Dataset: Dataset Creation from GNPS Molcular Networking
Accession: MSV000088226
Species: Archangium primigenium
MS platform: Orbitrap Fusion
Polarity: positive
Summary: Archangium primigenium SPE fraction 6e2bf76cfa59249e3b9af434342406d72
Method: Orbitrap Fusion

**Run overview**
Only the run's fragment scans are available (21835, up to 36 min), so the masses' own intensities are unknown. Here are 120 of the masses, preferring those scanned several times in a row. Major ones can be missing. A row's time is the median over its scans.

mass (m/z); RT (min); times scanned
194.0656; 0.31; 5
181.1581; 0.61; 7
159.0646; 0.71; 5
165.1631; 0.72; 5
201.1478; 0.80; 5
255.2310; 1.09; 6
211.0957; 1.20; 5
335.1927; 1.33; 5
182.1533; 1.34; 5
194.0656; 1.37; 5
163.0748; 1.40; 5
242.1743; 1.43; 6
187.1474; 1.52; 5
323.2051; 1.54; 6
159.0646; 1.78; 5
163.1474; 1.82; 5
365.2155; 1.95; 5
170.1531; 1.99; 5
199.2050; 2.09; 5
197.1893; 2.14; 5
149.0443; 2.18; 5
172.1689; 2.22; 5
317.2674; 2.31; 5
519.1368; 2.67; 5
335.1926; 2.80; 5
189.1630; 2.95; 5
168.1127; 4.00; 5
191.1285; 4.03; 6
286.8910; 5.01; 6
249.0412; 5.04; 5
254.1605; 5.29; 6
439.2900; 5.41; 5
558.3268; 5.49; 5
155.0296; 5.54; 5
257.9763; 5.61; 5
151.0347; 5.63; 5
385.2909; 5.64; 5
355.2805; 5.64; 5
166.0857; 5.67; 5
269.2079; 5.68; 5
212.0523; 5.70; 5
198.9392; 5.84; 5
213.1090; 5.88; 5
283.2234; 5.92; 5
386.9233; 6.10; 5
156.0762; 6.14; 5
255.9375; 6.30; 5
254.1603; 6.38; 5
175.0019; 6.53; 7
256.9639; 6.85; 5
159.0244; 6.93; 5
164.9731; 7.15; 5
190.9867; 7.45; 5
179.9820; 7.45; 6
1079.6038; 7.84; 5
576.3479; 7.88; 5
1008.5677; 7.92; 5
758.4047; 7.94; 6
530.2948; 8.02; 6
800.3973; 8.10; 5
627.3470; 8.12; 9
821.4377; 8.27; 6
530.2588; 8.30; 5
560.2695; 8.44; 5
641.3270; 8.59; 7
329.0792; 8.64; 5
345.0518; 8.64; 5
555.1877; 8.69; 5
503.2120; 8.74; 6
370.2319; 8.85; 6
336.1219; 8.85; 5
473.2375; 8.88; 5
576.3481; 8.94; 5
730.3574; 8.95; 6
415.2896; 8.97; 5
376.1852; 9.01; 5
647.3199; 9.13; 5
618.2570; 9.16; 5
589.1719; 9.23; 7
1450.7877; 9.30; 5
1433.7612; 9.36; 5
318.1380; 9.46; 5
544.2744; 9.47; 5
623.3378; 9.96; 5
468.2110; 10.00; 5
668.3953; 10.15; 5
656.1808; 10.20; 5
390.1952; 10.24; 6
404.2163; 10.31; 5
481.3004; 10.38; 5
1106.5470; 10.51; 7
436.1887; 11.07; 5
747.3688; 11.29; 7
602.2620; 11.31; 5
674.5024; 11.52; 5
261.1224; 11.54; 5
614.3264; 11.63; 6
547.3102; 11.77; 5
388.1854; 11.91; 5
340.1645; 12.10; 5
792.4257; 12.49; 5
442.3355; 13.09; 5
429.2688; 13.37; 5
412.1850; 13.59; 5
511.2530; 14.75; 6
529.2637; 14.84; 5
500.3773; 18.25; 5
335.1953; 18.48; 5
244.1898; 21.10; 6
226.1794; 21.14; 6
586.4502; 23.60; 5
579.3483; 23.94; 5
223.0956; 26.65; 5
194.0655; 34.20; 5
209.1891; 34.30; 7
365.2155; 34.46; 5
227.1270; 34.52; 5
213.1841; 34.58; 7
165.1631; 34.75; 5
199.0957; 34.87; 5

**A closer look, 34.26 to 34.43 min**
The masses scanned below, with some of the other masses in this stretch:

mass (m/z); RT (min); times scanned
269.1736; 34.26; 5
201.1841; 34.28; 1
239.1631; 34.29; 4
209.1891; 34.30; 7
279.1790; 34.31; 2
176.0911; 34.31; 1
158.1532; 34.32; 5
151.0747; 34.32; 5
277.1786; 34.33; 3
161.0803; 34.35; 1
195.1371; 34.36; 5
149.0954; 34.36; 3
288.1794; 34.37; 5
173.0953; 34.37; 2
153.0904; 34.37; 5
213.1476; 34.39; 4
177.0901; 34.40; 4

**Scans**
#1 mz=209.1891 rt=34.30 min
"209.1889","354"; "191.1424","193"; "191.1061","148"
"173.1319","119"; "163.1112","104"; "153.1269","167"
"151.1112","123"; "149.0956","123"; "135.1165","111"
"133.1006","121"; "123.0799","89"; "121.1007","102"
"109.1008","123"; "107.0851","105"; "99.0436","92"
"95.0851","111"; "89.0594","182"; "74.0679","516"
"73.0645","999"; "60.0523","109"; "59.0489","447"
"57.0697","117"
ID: Ion C14H25O+, likely [M+H]+ of C14H24O; structure open.
Peak formulas, by exact mass:
- m/z 209.1889 C14H25O+ precursor
- m/z 153.1269 C10H17O+ (C4H8 lost)
- m/z 151.1112 C10H15O+ (C4H10 lost)
- m/z 135.1165 C10H15+ (C4H10O lost)
- m/z 123.0799 C8H11O+ (C6H14 lost)
- m/z 121.1007 C9H13+ (C5H12O lost)
- m/z 109.1008 C8H13+
- m/z 107.0851 C8H11+
- m/z 95.0851 C7H11+
- m/z 73.0645 C4H9O+
- m/z 59.0489 C3H7O+
- m/z 57.0697 C4H9+

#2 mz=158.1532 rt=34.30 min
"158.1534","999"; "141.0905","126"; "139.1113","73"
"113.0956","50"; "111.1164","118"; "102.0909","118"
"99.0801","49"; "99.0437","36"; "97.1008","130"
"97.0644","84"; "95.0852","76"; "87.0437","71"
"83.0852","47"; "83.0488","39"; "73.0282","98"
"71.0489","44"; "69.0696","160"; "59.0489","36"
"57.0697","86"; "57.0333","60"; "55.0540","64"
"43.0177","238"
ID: Ion C9H20NO+, likely [M+H]+ of C9H19NO; structure open.
Peak formulas, by exact mass:
- m/z 158.1534 C9H20NO+ precursor
- m/z 113.0956 C7H13O+ (C2H7N lost)
- m/z 111.1164 C8H15+ (CH5NO lost)
- m/z 102.0909 C5H12NO+ (C4H8 lost)
- m/z 99.0801 C6H11O+ (C3H9N lost)
- m/z 97.1008 C7H13+ (C2H7NO lost)
- m/z 95.0852 C7H11+
- m/z 83.0852 C6H11+ (C3H9NO lost)
- m/z 83.0488 C5H7O+
- m/z 71.0489 C4H7O+ (C5H13N lost)
- m/z 69.0696 C5H9+ (C4H11NO lost)
- m/z 59.0489 C3H7O+ (C6H13N lost)
- m/z 57.0697 C4H9+
- m/z 57.0333 C3H5O+
- m/z 55.0540 C4H7+
- m/z 43.0177 C2H3O+

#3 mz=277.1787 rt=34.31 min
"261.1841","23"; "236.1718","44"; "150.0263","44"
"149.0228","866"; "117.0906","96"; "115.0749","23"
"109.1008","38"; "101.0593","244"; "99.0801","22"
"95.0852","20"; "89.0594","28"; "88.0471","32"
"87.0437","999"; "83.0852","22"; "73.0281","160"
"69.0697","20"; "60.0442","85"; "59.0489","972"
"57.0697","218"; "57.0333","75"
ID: The ion is C17H25O3+.
Peak formulas, by exact mass:
- m/z 149.0228 C8H5O3+
- m/z 117.0906 C6H13O2+
- m/z 101.0593 C5H9O2+
- m/z 87.0437 C4H7O2+
- m/z 73.0281 C3H5O2+
- m/z 59.0489 C3H7O+
- m/z 57.0697 C4H9+
- m/z 57.0333 C3H5O+

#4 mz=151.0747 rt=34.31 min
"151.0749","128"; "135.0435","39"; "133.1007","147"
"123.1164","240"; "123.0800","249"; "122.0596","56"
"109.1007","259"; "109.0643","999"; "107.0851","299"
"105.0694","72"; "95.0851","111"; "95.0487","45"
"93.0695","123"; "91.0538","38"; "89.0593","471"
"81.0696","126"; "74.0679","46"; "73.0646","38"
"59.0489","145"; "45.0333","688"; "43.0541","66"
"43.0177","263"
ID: The ion is C9H11O2+.
Peak formulas, by exact mass:
- m/z 151.0749 C9H11O2+ precursor
- m/z 123.0800 C8H11O+ (CO lost)
- m/z 109.0643 C7H9O+ (C2H2O lost)
- m/z 107.0851 C8H11+ (CO2 lost)
- m/z 105.0694 C8H9+ (CH2O2 lost)
- m/z 95.0851 C7H11+ (C2O2 lost)
- m/z 95.0487 C6H7O+ (C3H4O lost)
- m/z 93.0695 C7H9+ (C2H2O2 lost)
- m/z 81.0696 C6H9+ (C3H2O2 lost)
- m/z 59.0489 C3H7O+ (C6H4O lost)
- m/z 45.0333 C2H5O+
- m/z 43.0541 C3H7+
- m/z 43.0177 C2H3O+

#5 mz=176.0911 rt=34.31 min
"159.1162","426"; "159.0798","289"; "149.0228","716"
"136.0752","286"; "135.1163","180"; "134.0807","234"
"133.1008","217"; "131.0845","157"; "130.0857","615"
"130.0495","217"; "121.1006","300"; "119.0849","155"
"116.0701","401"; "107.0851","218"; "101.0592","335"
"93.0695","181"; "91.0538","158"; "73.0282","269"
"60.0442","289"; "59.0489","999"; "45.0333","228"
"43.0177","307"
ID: Ion C7H14NO4+, likely [M+H]+ of C7H13NO4; structure open.
Peak formulas, by exact mass:
- m/z 134.0807 C5H12NO3+ (C2H2O lost)
- m/z 130.0857 C6H12NO2+ (CH2O2 lost)
- m/z 130.0495 C5H8NO3+ (C2H6O lost)
- m/z 116.0701 C5H10NO2+ (C2H4O2 lost)
- m/z 101.0592 C5H9O2+ (C2H5NO2 lost)
- m/z 73.0282 C3H5O2+
- m/z 60.0442 C2H6NO+
- m/z 59.0489 C3H7O+
- m/z 45.0333 C2H5O+
- m/z 43.0177 C2H3O+

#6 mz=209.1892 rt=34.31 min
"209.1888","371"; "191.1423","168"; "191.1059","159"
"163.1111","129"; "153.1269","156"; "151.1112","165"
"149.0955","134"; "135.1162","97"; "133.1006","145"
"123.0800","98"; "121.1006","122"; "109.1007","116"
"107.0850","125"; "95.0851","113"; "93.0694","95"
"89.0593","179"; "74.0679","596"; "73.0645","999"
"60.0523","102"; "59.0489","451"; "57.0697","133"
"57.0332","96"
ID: Ion C14H25O+, likely [M+H]+ of C14H24O; structure open.
Peak formulas, by exact mass:
- m/z 209.1888 C14H25O+ precursor
- m/z 153.1269 C10H17O+ (C4H8 lost)
- m/z 151.1112 C10H15O+ (C4H10 lost)
- m/z 135.1162 C10H15+ (C4H10O lost)
- m/z 123.0800 C8H11O+ (C6H14 lost)
- m/z 121.1006 C9H13+ (C5H12O lost)
- m/z 109.1007 C8H13+
- m/z 107.0850 C8H11+
- m/z 95.0851 C7H11+
- m/z 93.0694 C7H9+
- m/z 73.0645 C4H9O+
- m/z 59.0489 C3H7O+
- m/z 57.0697 C4H9+
- m/z 57.0332 C3H5O+

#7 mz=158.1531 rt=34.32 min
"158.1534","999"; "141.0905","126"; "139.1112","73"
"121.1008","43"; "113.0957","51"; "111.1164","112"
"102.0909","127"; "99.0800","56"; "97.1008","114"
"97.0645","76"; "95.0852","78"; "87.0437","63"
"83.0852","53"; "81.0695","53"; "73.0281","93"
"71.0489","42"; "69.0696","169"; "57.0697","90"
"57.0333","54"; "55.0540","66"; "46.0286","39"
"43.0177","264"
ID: Ion C9H20NO+, likely [M+H]+ of C9H19NO; structure open.
Peak formulas, by exact mass:
- m/z 158.1534 C9H20NO+ precursor
- m/z 113.0957 C7H13O+ (C2H7N lost)
- m/z 111.1164 C8H15+ (CH5NO lost)
- m/z 102.0909 C5H12NO+ (C4H8 lost)
- m/z 99.0800 C6H11O+ (C3H9N lost)
- m/z 97.1008 C7H13+ (C2H7NO lost)
- m/z 95.0852 C7H11+
- m/z 83.0852 C6H11+ (C3H9NO lost)
- m/z 81.0695 C6H9+
- m/z 71.0489 C4H7O+ (C5H13N lost)
- m/z 69.0696 C5H9+ (C4H11NO lost)
- m/z 57.0697 C4H9+
- m/z 57.0333 C3H5O+
- m/z 55.0540 C4H7+
- m/z 46.0286 CH4NO+
- m/z 43.0177 C2H3O+

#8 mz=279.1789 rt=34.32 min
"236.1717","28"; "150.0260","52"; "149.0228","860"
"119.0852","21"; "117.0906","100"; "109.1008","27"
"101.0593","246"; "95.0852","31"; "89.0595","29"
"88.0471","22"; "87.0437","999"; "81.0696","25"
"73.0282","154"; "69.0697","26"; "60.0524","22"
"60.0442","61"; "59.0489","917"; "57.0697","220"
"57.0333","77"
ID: The ion is C13H27O6+.
Peak formulas, by exact mass:
- m/z 117.0906 C6H13O2+
- m/z 101.0593 C5H9O2+
- m/z 87.0437 C4H7O2+
- m/z 73.0282 C3H5O2+
- m/z 59.0489 C3H7O+
- m/z 57.0697 C4H9+
- m/z 57.0333 C3H5O+

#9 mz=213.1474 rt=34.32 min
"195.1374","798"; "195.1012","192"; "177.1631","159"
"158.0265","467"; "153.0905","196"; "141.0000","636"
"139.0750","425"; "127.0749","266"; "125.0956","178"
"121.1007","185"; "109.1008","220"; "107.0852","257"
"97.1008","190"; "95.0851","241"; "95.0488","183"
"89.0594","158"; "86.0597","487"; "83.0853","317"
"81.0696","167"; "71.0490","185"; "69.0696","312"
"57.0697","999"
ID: Ion C12H21O3+, likely [M+H]+ of C12H20O3; structure open.
Peak formulas, by exact mass:
- m/z 195.1374 C12H19O2+ (H2O lost)
- m/z 153.0905 C9H13O2+ (C3H8O lost)
- m/z 139.0750 C8H11O2+ (C4H10O lost)
- m/z 127.0749 C7H11O2+ (C5H10O lost)
- m/z 125.0956 C8H13O+ (C4H8O2 lost)
- m/z 121.1007 C9H13+ (C3H8O3 lost)
- m/z 109.1008 C8H13+
- m/z 107.0852 C8H11+
- m/z 97.1008 C7H13+
- m/z 95.0851 C7H11+
- m/z 95.0488 C6H7O+
- m/z 83.0853 C6H11+
- m/z 81.0696 C6H9+
- m/z 71.0490 C4H7O+
- m/z 69.0696 C5H9+
- m/z 57.0697 C4H9+

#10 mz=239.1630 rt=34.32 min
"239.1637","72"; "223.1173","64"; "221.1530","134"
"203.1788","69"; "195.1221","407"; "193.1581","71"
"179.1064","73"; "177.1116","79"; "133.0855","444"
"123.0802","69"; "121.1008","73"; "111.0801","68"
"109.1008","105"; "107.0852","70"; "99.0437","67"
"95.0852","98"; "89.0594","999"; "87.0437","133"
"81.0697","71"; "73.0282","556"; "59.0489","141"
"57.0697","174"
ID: The ion is C14H23O3+.
Peak formulas, by exact mass:
- m/z 239.1637 C14H23O3+ precursor
- m/z 221.1530 C14H21O2+ (H2O lost)
- m/z 193.1581 C13H21O+ (CH2O2 lost)
- m/z 179.1064 C11H15O2+ (C3H8O lost)
- m/z 123.0802 C8H11O+
- m/z 121.1008 C9H13+
- m/z 111.0801 C7H11O+
- m/z 109.1008 C8H13+
- m/z 107.0852 C8H11+
- m/z 99.0437 C5H7O2+
- m/z 95.0852 C7H11+
- m/z 87.0437 C4H7O2+
- m/z 81.0697 C6H9+
- m/z 73.0282 C3H5O2+
- m/z 59.0489 C3H7O+
- m/z 57.0697 C4H9+

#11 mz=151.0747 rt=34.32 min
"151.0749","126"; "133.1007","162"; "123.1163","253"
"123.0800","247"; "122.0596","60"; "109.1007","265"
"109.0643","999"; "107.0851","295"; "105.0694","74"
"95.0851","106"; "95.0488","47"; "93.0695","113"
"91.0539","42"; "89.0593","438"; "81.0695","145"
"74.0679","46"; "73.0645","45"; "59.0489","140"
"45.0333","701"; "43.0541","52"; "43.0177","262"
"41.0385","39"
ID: The ion is C9H11O2+.
Peak formulas, by exact mass:
- m/z 151.0749 C9H11O2+ precursor
- m/z 123.0800 C8H11O+ (CO lost)
- m/z 109.0643 C7H9O+ (C2H2O lost)
- m/z 107.0851 C8H11+ (CO2 lost)
- m/z 105.0694 C8H9+ (CH2O2 lost)
- m/z 95.0851 C7H11+ (C2O2 lost)
- m/z 95.0488 C6H7O+ (C3H4O lost)
- m/z 93.0695 C7H9+ (C2H2O2 lost)
- m/z 91.0539 C7H7+ (C2H4O2 lost)
- m/z 81.0695 C6H9+ (C3H2O2 lost)
- m/z 59.0489 C3H7O+ (C6H4O lost)
- m/z 45.0333 C2H5O+
- m/z 43.0541 C3H7+
- m/z 43.0177 C2H3O+

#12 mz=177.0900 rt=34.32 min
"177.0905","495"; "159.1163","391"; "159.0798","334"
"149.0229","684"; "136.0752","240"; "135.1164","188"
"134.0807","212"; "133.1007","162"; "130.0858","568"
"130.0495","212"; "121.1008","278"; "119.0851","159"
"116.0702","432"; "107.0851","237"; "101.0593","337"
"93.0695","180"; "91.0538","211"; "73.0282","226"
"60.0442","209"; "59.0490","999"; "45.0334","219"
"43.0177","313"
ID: Ion C11H13O2+, likely [M+H]+ of C11H12O2; structure open.
Peak formulas, by exact mass:
- m/z 177.0905 C11H13O2+ precursor
- m/z 159.0798 C11H11O+ (H2O lost)
- m/z 133.1007 C10H13+ (CO2 lost)
- m/z 121.1008 C9H13+ (C2O2 lost)
- m/z 119.0851 C9H11+ (C2H2O2 lost)
- m/z 107.0851 C8H11+ (C3H2O2 lost)
- m/z 101.0593 C5H9O2+ (C6H4 lost)
- m/z 93.0695 C7H9+ (C4H4O2 lost)
- m/z 91.0538 C7H7+ (C4H6O2 lost)
- m/z 73.0282 C3H5O2+
- m/z 59.0490 C3H7O+
- m/z 45.0334 C2H5O+
- m/z 43.0177 C2H3O+

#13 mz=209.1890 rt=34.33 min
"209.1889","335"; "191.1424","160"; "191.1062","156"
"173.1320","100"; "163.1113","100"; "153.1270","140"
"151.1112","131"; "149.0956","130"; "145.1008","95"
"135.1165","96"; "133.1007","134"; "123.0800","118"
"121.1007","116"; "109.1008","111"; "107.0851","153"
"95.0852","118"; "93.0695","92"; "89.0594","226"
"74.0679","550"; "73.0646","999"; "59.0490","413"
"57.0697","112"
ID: Ion C14H25O+, likely [M+H]+ of C14H24O; structure open.
Peak formulas, by exact mass:
- m/z 209.1889 C14H25O+ precursor
- m/z 153.1270 C10H17O+ (C4H8 lost)
- m/z 151.1112 C10H15O+ (C4H10 lost)
- m/z 135.1165 C10H15+ (C4H10O lost)
- m/z 123.0800 C8H11O+ (C6H14 lost)
- m/z 121.1007 C9H13+ (C5H12O lost)
- m/z 109.1008 C8H13+
- m/z 107.0851 C8H11+
- m/z 95.0852 C7H11+
- m/z 93.0695 C7H9+
- m/z 73.0646 C4H9O+
- m/z 59.0490 C3H7O+
- m/z 57.0697 C4H9+

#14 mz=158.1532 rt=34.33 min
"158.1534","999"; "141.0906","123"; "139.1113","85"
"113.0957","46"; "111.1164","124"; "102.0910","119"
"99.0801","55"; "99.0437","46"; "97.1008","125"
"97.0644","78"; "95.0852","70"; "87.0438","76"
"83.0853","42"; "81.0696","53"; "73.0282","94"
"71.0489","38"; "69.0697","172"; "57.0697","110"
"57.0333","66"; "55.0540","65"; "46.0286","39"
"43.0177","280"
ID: Ion C9H20NO+, likely [M+H]+ of C9H19NO; structure open.
Peak formulas, by exact mass:
- m/z 158.1534 C9H20NO+ precursor
- m/z 113.0957 C7H13O+ (C2H7N lost)
- m/z 111.1164 C8H15+ (CH5NO lost)
- m/z 102.0910 C5H12NO+ (C4H8 lost)
- m/z 99.0801 C6H11O+ (C3H9N lost)
- m/z 97.1008 C7H13+ (C2H7NO lost)
- m/z 95.0852 C7H11+
- m/z 83.0853 C6H11+ (C3H9NO lost)
- m/z 81.0696 C6H9+
- m/z 71.0489 C4H7O+ (C5H13N lost)
- m/z 69.0697 C5H9+ (C4H11NO lost)
- m/z 57.0697 C4H9+
- m/z 57.0333 C3H5O+
- m/z 55.0540 C4H7+
- m/z 46.0286 CH4NO+
- m/z 43.0177 C2H3O+

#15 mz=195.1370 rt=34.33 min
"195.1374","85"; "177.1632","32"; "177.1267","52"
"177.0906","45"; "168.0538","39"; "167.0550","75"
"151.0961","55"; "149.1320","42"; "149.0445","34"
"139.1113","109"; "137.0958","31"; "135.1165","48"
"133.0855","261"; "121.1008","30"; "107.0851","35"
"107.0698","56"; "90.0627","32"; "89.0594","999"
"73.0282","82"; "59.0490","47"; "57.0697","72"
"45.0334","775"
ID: Ion C12H19O2+, likely [M+H]+ of C12H18O2; structure open.
Peak formulas, by exact mass:
- m/z 195.1374 C12H19O2+ precursor
- m/z 177.1267 C12H17O+ (H2O lost)
- m/z 149.1320 C11H17+ (CH2O2 lost)
- m/z 139.1113 C9H15O+ (C3H4O lost)
- m/z 135.1165 C10H15+ (C2H4O2 lost)
- m/z 73.0282 C3H5O2+
- m/z 59.0490 C3H7O+
- m/z 57.0697 C4H9+
- m/z 45.0334 C2H5O+

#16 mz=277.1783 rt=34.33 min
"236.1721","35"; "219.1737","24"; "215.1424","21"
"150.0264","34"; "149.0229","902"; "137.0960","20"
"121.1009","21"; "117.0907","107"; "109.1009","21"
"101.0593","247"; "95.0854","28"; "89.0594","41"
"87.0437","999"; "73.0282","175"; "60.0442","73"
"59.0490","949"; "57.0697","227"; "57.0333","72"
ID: The ion is C17H25O3+.
Peak formulas, by exact mass:
- m/z 149.0229 C8H5O3+
- m/z 117.0907 C6H13O2+
- m/z 101.0593 C5H9O2+
- m/z 87.0437 C4H7O2+
- m/z 73.0282 C3H5O2+
- m/z 59.0490 C3H7O+
- m/z 57.0697 C4H9+
- m/z 57.0333 C3H5O+

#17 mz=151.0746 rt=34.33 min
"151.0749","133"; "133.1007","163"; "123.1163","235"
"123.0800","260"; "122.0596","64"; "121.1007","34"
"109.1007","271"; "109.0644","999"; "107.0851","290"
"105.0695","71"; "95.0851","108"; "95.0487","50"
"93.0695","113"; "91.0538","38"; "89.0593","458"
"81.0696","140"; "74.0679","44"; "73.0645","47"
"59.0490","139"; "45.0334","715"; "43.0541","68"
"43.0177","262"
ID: Ion C9H11O2+, likely [M+H]+ of C9H10O2; structure open.
Peak formulas, by exact mass:
- m/z 151.0749 C9H11O2+ precursor
- m/z 123.0800 C8H11O+ (CO lost)
- m/z 109.0644 C7H9O+ (C2H2O lost)
- m/z 107.0851 C8H11+ (CO2 lost)
- m/z 105.0695 C8H9+ (CH2O2 lost)
- m/z 95.0851 C7H11+ (C2O2 lost)
- m/z 95.0487 C6H7O+ (C3H4O lost)
- m/z 93.0695 C7H9+ (C2H2O2 lost)
- m/z 81.0696 C6H9+ (C3H2O2 lost)
- m/z 59.0490 C3H7O+ (C6H4O lost)
- m/z 45.0334 C2H5O+
- m/z 43.0541 C3H7+
- m/z 43.0177 C2H3O+
Structure candidates for C9H10O2 [M+H]+, most likely first:
- p-Tolyl acetate, CC(=O)Oc1ccc(C)cc1 (0.04)
- Acetoanisole, COc1ccc(C(C)=O)cc1 (0.04)
- o-Tolyl acetate, CC(=O)Oc1ccccc1C (0.04)
- not listed (0.88)

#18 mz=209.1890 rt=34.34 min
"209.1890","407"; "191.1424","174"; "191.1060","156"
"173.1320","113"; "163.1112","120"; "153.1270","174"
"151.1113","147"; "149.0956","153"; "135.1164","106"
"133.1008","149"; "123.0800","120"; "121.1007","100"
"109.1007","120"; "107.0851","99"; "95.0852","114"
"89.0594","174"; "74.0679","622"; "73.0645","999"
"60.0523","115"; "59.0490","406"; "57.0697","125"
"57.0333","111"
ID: Ion C14H25O+, likely [M+H]+ of C14H24O; structure open.
Peak formulas, by exact mass:
- m/z 209.1890 C14H25O+ precursor
- m/z 153.1270 C10H17O+ (C4H8 lost)
- m/z 151.1113 C10H15O+ (C4H10 lost)
- m/z 135.1164 C10H15+ (C4H10O lost)
- m/z 123.0800 C8H11O+ (C6H14 lost)
- m/z 121.1007 C9H13+ (C5H12O lost)
- m/z 109.1007 C8H13+
- m/z 107.0851 C8H11+
- m/z 95.0852 C7H11+
- m/z 73.0645 C4H9O+
- m/z 59.0490 C3H7O+
- m/z 57.0697 C4H9+
- m/z 57.0333 C3H5O+

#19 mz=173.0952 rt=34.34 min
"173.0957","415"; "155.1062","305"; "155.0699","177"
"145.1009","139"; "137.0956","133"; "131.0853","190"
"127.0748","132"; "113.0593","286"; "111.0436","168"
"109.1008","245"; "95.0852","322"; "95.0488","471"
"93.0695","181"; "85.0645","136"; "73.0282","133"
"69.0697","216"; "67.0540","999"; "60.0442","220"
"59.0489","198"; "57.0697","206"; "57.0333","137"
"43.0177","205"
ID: The ion is C12H13O+.
Peak formulas, by exact mass:
- m/z 173.0957 C12H13O+ precursor
- m/z 145.1009 C11H13+ (CO lost)
- m/z 131.0853 C10H11+ (C2H2O lost)
- m/z 95.0488 C6H7O+ (C6H6 lost)
- m/z 93.0695 C7H9+ (C5H4O lost)
- m/z 85.0645 C5H9O+ (C7H4 lost)
- m/z 69.0697 C5H9+
- m/z 67.0540 C5H7+
- m/z 59.0489 C3H7O+
- m/z 57.0697 C4H9+
- m/z 57.0333 C3H5O+
- m/z 43.0177 C2H3O+

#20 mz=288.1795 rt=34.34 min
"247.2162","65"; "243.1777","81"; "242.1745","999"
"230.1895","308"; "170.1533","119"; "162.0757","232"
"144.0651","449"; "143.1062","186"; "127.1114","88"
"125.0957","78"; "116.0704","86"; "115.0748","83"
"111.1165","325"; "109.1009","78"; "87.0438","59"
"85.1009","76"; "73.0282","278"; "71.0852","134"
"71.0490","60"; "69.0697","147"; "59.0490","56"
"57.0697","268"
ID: Ion C14H26NO5+, likely [M+H]+ of C14H25NO5; structure open.
Peak formulas, by exact mass:
- m/z 242.1745 C13H24NO3+ (CH2O2 lost)
- m/z 170.1533 C10H20NO+
- m/z 162.0757 C6H12NO4+
- m/z 144.0651 C6H10NO3+
- m/z 143.1062 C8H15O2+
- m/z 127.1114 C8H15O+
- m/z 125.0957 C8H13O+
- m/z 116.0704 C5H10NO2+
- m/z 115.0748 C6H11O2+
- m/z 111.1165 C8H15+
- m/z 109.1009 C8H13+
- m/z 87.0438 C4H7O2+
- m/z 85.1009 C6H13+
- m/z 73.0282 C3H5O2+
- m/z 71.0852 C5H11+
- m/z 71.0490 C4H7O+
- m/z 69.0697 C5H9+
- m/z 59.0490 C3H7O+
- m/z 57.0697 C4H9+

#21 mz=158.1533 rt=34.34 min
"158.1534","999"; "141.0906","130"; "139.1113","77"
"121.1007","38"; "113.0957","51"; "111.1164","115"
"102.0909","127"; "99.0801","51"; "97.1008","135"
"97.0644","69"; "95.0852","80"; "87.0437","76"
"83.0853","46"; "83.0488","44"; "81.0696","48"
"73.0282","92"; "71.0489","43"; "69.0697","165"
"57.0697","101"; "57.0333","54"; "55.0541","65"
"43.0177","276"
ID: Ion C9H20NO+, likely [M+H]+ of C9H19NO; structure open.
Peak formulas, by exact mass:
- m/z 158.1534 C9H20NO+ precursor
- m/z 113.0957 C7H13O+ (C2H7N lost)
- m/z 111.1164 C8H15+ (CH5NO lost)
- m/z 102.0909 C5H12NO+ (C4H8 lost)
- m/z 99.0801 C6H11O+ (C3H9N lost)
- m/z 97.1008 C7H13+ (C2H7NO lost)
- m/z 95.0852 C7H11+
- m/z 83.0853 C6H11+ (C3H9NO lost)
- m/z 83.0488 C5H7O+
- m/z 81.0696 C6H9+
- m/z 71.0489 C4H7O+ (C5H13N lost)
- m/z 69.0697 C5H9+ (C4H11NO lost)
- m/z 57.0697 C4H9+
- m/z 57.0333 C3H5O+
- m/z 55.0541 C4H7+
- m/z 43.0177 C2H3O+

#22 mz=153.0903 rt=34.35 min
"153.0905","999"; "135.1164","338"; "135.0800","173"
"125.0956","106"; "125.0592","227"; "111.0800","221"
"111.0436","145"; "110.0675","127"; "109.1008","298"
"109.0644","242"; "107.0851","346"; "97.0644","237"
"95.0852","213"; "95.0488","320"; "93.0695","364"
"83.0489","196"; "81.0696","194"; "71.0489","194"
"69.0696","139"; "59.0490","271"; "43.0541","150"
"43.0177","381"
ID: The ion is C9H13O2+.
Peak formulas, by exact mass:
- m/z 153.0905 C9H13O2+ precursor
- m/z 135.0800 C9H11O+ (H2O lost)
- m/z 125.0956 C8H13O+ (CO lost)
- m/z 125.0592 C7H9O2+ (C2H4 lost)
- m/z 111.0800 C7H11O+ (C2H2O lost)
- m/z 111.0436 C6H7O2+ (C3H6 lost)
- m/z 109.1008 C8H13+ (CO2 lost)
- m/z 109.0644 C7H9O+ (C2H4O lost)
- m/z 107.0851 C8H11+ (CH2O2 lost)
- m/z 97.0644 C6H9O+ (C3H4O lost)
- m/z 95.0852 C7H11+ (C2H2O2 lost)
- m/z 95.0488 C6H7O+ (C3H6O lost)
- m/z 93.0695 C7H9+ (C2H4O2 lost)
- m/z 83.0489 C5H7O+ (C4H6O lost)
- m/z 81.0696 C6H9+ (C3H4O2 lost)
- m/z 71.0489 C4H7O+ (C5H6O lost)
- m/z 69.0696 C5H9+ (C4H4O2 lost)
- m/z 59.0490 C3H7O+ (C6H6O lost)
- m/z 43.0541 C3H7+
- m/z 43.0177 C2H3O+

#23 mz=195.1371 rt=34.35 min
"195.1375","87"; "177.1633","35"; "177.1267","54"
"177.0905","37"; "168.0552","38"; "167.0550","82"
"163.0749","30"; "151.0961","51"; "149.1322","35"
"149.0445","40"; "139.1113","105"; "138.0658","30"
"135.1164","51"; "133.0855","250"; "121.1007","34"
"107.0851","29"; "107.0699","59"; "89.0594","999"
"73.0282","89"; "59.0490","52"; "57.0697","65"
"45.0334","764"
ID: Ion C12H19O2+, likely [M+H]+ of C12H18O2; structure open.
Peak formulas, by exact mass:
- m/z 195.1375 C12H19O2+ precursor
- m/z 177.1267 C12H17O+ (H2O lost)
- m/z 139.1113 C9H15O+ (C3H4O lost)
- m/z 135.1164 C10H15+ (C2H4O2 lost)
- m/z 73.0282 C3H5O2+
- m/z 59.0490 C3H7O+
- m/z 57.0697 C4H9+
- m/z 45.0334 C2H5O+

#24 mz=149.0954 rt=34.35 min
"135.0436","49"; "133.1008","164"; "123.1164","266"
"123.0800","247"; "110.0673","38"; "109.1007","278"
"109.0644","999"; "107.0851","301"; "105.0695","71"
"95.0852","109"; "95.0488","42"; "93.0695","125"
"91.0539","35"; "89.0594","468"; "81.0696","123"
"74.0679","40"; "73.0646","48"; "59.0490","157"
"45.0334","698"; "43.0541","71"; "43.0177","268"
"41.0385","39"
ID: The ion is C10H13O+.
Peak formulas, by exact mass:
- m/z 123.0800 C8H11O+ (C2H2 lost)
- m/z 109.0644 C7H9O+ (C3H4 lost)
- m/z 107.0851 C8H11+ (C2H2O lost)
- m/z 105.0695 C8H9+ (C2H4O lost)
- m/z 95.0852 C7H11+ (C3H2O lost)
- m/z 95.0488 C6H7O+ (C4H6 lost)
- m/z 93.0695 C7H9+ (C3H4O lost)
- m/z 81.0696 C6H9+ (C4H4O lost)
- m/z 73.0646 C4H9O+ (C6H4 lost)
- m/z 59.0490 C3H7O+ (C7H6 lost)
- m/z 45.0334 C2H5O+
- m/z 43.0541 C3H7+
- m/z 43.0177 C2H3O+

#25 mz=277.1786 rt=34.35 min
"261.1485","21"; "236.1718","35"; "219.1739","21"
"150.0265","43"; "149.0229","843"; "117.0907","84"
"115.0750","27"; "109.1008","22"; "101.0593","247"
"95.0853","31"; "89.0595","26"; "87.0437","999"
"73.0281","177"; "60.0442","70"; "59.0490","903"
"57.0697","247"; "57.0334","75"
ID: The ion is C17H25O3+.
Peak formulas, by exact mass:
- m/z 149.0229 C8H5O3+
- m/z 117.0907 C6H13O2+
- m/z 101.0593 C5H9O2+
- m/z 87.0437 C4H7O2+
- m/z 73.0281 C3H5O2+
- m/z 59.0490 C3H7O+
- m/z 57.0697 C4H9+
- m/z 57.0334 C3H5O+

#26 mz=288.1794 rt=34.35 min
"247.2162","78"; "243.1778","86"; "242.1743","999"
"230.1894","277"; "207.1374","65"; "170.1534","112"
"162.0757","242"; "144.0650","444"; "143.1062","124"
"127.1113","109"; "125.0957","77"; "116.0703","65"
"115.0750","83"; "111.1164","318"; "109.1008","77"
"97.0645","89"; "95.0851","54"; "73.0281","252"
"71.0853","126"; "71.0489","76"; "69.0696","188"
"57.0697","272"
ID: Ion C14H26NO5+, likely [M+H]+ of C14H25NO5; structure open.
Peak formulas, by exact mass:
- m/z 242.1743 C13H24NO3+ (CH2O2 lost)
- m/z 207.1374 C13H19O2+
- m/z 170.1534 C10H20NO+
- m/z 162.0757 C6H12NO4+
- m/z 144.0650 C6H10NO3+
- m/z 143.1062 C8H15O2+
- m/z 127.1113 C8H15O+
- m/z 125.0957 C8H13O+
- m/z 116.0703 C5H10NO2+
- m/z 115.0750 C6H11O2+
- m/z 111.1164 C8H15+
- m/z 109.1008 C8H13+
- m/z 97.0645 C6H9O+
- m/z 95.0851 C7H11+
- m/z 73.0281 C3H5O2+
- m/z 71.0853 C5H11+
- m/z 71.0489 C4H7O+
- m/z 69.0696 C5H9+
- m/z 57.0697 C4H9+

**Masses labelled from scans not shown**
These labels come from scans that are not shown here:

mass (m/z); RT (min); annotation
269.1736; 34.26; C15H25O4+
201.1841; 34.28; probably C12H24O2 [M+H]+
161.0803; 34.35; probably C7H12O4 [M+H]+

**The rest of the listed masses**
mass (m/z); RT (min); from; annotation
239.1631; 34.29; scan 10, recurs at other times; C14H23O3+ (perhaps background, or a peak's tail)
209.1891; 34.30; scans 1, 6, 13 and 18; probably C14H24O [M+H]+
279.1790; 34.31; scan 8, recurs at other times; C13H27O6+ (perhaps background, or a peak's tail)
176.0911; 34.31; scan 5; probably C7H13NO4 [M+H]+
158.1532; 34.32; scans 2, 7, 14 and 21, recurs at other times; probably C9H19NO [M+H]+ (perhaps background, or a peak's tail)
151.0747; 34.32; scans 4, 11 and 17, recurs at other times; probably C9H10O2 [M+H]+ (perhaps background, or a peak's tail)
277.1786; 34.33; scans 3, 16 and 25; C17H25O3+
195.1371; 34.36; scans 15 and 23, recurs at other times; probably C12H18O2 [M+H]+ (perhaps background, or a peak's tail)
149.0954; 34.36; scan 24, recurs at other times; C10H13O+ (perhaps background, or a peak's tail)
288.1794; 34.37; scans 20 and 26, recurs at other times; probably C14H25NO5 [M+H]+ (perhaps background, or a peak's tail)
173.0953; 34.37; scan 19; C12H13O+
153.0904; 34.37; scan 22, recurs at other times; C9H13O2+ (perhaps background, or a peak's tail)
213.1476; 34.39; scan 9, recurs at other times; probably C12H20O3 [M+H]+ (perhaps background, or a peak's tail)
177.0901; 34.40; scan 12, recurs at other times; probably C11H12O2 [M+H]+ (perhaps background, or a peak's tail)